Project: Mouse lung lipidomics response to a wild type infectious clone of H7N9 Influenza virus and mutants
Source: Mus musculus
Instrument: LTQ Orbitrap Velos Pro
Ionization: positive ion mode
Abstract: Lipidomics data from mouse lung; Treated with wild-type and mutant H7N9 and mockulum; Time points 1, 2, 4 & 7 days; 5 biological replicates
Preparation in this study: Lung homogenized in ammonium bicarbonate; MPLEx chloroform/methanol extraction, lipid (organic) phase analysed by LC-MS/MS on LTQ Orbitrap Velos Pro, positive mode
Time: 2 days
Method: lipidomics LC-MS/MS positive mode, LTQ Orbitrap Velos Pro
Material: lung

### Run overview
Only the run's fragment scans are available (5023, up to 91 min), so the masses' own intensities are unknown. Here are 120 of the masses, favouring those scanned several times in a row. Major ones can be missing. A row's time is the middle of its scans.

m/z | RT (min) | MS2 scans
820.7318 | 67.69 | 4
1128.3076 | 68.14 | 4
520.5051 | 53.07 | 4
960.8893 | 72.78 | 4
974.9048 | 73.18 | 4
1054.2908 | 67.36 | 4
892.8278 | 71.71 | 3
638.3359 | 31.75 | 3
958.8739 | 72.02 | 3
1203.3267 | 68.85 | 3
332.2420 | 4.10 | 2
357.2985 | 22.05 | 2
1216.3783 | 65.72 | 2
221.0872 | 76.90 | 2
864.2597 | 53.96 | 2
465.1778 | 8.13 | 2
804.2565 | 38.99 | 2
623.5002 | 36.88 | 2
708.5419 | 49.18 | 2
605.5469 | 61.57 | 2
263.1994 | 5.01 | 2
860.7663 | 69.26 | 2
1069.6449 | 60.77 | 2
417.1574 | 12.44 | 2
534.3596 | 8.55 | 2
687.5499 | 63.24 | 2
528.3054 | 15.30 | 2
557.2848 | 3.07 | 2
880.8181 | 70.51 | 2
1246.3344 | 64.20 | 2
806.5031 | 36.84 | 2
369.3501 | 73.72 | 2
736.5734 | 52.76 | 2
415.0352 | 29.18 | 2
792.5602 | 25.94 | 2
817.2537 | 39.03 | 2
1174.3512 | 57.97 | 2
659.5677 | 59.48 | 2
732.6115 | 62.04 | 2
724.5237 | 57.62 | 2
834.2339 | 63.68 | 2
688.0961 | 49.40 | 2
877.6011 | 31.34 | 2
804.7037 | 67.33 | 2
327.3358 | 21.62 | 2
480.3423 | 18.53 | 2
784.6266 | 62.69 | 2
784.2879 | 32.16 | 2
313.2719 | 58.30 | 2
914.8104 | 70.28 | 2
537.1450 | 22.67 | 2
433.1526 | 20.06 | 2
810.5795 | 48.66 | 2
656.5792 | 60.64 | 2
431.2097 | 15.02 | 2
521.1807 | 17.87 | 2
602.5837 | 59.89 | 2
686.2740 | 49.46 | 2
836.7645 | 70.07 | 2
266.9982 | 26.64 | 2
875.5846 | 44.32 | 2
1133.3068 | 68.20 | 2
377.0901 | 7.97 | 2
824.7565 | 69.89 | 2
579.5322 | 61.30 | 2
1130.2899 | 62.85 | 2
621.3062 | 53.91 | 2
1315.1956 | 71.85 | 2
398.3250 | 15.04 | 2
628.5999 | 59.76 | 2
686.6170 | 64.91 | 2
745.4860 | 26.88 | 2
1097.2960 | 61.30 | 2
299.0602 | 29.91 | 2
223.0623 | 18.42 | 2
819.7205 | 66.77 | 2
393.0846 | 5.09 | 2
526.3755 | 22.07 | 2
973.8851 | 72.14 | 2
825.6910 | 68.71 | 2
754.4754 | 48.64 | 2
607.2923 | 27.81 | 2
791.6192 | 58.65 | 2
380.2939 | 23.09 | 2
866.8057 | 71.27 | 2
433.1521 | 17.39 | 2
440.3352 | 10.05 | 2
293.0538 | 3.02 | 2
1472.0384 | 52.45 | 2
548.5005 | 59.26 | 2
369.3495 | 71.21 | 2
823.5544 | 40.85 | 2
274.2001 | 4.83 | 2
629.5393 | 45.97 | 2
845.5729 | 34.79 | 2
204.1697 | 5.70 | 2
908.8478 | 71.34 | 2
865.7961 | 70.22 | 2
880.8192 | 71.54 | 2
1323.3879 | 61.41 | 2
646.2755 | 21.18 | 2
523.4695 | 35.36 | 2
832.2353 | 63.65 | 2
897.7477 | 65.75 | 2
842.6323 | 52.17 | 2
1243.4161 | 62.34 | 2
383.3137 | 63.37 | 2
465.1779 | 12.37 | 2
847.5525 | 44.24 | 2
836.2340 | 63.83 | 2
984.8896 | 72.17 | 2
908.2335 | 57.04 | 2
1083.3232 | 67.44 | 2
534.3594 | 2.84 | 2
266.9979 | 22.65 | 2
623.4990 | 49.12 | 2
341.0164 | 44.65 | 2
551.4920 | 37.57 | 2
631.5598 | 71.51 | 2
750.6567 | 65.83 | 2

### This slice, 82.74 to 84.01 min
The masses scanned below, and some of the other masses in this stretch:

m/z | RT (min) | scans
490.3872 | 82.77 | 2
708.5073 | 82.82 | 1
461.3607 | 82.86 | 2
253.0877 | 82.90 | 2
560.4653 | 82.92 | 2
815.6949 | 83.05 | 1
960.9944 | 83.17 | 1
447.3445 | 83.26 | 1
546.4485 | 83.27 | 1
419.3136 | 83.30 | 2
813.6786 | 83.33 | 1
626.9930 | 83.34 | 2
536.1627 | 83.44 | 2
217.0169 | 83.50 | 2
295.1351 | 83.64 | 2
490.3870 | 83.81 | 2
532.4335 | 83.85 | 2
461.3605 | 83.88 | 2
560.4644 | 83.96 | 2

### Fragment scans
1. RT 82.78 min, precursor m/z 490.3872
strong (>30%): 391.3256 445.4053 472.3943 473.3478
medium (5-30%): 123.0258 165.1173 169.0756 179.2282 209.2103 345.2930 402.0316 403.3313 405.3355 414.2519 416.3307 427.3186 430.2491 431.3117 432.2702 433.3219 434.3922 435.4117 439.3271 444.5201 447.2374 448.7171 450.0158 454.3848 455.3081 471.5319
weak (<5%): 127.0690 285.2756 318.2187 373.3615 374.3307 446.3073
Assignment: Ion formula probably C30H52NO4+.

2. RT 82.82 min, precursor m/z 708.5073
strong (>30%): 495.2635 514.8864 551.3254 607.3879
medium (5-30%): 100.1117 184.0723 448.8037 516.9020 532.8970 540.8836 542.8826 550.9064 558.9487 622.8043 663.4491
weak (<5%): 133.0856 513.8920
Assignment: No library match. Candidate ion formulas, none certain: C44H71NO4P+ 0.12. Precursor loses C2H7N to 663.4491. By mass alone: 100.1117 C6H14N+.

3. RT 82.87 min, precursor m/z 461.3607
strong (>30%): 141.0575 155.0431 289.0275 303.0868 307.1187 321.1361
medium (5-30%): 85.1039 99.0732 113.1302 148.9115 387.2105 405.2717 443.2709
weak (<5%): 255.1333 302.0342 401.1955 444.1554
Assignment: Ion formula probably C29H49O4+. This scan alone may not settle the call. Some main peaks are unassigned, so the spectrum may be mixed.

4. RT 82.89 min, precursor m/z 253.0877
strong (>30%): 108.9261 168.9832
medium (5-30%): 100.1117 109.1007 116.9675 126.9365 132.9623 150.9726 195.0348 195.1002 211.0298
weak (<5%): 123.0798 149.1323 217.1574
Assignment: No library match. No formula scored well. By mass alone: 109.1007 C8H13+.

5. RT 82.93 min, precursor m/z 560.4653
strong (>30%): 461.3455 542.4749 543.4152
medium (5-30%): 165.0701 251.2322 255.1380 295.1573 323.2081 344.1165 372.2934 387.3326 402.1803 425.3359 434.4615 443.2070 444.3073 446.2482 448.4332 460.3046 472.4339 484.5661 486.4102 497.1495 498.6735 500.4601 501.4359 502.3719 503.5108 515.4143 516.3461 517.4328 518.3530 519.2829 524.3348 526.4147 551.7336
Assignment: Ion formula probably C35H62NO4+. This scan alone may not settle the call.

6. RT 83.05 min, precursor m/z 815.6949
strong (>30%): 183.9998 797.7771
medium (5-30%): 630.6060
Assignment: A weak lead: SM 42:1;O2, C47H95N2O6P, [M+H]+. This scan alone may not settle the call. Estimated probability 0.54.

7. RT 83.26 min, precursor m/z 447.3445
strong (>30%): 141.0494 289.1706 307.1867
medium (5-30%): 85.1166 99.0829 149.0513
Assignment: Ion formula probably C28H47O4+. Some main peaks are unassigned, so the spectrum may be mixed.

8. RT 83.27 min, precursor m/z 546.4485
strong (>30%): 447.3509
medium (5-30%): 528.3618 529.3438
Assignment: Ion formula probably C34H60NO4+. This scan alone may not settle the call.

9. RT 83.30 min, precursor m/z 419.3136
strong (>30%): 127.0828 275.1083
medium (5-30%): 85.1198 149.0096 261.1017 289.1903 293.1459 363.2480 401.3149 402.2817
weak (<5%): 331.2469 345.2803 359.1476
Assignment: Composition C26H43O4+; not identified further. This scan alone may not settle the call. Some main peaks are unassigned, so the spectrum may be mixed.

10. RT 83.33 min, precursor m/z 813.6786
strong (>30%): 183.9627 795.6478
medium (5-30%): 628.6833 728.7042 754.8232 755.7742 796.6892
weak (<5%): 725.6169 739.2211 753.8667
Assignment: Ion formula probably C47H94N2O6P+. This scan alone may not settle the call.

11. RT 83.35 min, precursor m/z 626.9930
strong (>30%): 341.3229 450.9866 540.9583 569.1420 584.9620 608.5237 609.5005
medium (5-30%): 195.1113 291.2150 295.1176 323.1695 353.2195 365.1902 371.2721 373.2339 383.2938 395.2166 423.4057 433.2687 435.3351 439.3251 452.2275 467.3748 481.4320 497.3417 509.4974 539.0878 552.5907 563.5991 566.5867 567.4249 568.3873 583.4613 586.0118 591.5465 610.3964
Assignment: Likely inorganic or metal-containing ion. This scan alone may not settle the call. Estimated probability 0.78.

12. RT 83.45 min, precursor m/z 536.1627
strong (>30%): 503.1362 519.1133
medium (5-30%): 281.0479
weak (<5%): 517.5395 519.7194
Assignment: Likely siloxane background ion. This scan alone may not settle the call. Estimated probability 0.93.

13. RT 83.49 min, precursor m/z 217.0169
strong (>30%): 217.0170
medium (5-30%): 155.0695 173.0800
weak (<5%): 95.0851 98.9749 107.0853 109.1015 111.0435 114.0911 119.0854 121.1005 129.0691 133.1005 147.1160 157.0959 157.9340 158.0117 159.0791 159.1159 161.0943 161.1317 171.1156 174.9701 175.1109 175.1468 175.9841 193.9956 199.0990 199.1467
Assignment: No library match. No formula scored well. Precursor loses C3H6 to 174.9701.

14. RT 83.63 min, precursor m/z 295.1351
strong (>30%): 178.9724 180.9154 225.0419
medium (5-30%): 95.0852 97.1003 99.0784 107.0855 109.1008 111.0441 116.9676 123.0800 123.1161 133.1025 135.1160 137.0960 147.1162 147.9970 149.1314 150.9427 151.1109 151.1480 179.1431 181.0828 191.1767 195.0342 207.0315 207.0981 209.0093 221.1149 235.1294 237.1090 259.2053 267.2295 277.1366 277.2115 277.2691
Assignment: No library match. No formula scored well. By mass alone: 149.1314 C11H17+, 137.0960 C9H13O+, 123.0800 C8H11O+, 109.1008 C8H13+, 95.0852 C7H11+.

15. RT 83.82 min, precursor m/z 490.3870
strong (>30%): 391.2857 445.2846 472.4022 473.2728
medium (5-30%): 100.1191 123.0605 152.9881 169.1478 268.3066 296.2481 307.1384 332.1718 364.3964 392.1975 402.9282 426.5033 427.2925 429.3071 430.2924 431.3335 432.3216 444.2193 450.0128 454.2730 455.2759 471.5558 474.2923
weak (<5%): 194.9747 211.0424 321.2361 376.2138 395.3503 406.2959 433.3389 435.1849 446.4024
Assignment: Ion formula probably C30H52NO4+. Some main peaks are unassigned, so the spectrum may be mixed.

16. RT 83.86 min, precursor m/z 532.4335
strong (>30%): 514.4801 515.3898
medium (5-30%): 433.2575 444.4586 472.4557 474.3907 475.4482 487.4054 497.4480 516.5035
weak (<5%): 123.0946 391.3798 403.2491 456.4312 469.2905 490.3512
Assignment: Ion formula probably C33H58NO4+. This scan alone may not settle the call. Some main peaks are unassigned, so the spectrum may be mixed.

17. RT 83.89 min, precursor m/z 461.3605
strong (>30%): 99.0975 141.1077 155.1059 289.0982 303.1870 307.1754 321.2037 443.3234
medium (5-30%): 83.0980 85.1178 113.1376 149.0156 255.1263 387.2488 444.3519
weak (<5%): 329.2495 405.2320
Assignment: Ion formula probably C29H49O4+. This scan alone may not settle the call. Some main peaks are unassigned, so the spectrum may be mixed.

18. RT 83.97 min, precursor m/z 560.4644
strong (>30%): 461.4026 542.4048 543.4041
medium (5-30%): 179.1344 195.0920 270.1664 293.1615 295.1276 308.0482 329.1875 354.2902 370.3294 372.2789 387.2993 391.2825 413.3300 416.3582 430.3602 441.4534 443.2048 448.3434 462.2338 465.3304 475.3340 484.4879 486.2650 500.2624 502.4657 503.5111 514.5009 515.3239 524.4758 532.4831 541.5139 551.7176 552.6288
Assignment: Ion formula probably C35H62NO4+. This scan alone may not settle the call. Some main peaks are unassigned, so the spectrum may be mixed.

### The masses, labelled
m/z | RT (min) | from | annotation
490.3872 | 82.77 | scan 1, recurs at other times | tentatively C30H52NO4+ (perhaps background, or a peak's tail)
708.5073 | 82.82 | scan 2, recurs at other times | unassigned (perhaps background, or a peak's tail)
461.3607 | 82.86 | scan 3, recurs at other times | tentatively C29H49O4+ (the spectrum may be mixed) (perhaps background, or a peak's tail)
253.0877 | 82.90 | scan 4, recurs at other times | unassigned (perhaps background, or a peak's tail)
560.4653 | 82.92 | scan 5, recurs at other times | tentatively C35H62NO4+ (perhaps background, or a peak's tail)
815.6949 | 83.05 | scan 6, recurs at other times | tentatively SM 42:1;O2, C47H95N2O6P [M+H]+ (perhaps background, or a peak's tail)
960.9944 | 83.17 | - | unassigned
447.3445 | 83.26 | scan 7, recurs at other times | tentatively C28H47O4+ (the spectrum may be mixed) (perhaps background, or a peak's tail)
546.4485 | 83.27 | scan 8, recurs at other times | tentatively C34H60NO4+ (perhaps background, or a peak's tail)
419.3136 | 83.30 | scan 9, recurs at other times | probably C26H43O4+ (the spectrum may be mixed) (perhaps background, or a peak's tail)
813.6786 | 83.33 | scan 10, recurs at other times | tentatively C47H94N2O6P+ (perhaps background, or a peak's tail)
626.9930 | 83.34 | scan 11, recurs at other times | probably an inorganic or metal-containing ion (perhaps background, or a peak's tail)
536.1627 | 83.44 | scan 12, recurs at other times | probably a siloxane background ion (perhaps background, or a peak's tail)
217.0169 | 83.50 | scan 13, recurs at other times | unassigned (perhaps background, or a peak's tail)
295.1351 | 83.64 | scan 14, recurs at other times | unassigned (perhaps background, or a peak's tail)
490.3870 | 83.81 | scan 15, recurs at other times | tentatively C30H52NO4+ (the spectrum may be mixed) (perhaps background, or a peak's tail)
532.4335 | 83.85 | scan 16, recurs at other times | tentatively C33H58NO4+ (the spectrum may be mixed) (perhaps background, or a peak's tail)
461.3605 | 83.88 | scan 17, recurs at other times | tentatively C29H49O4+ (the spectrum may be mixed) (perhaps background, or a peak's tail)
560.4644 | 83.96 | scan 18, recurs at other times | tentatively C35H62NO4+ (the spectrum may be mixed) (perhaps background, or a peak's tail)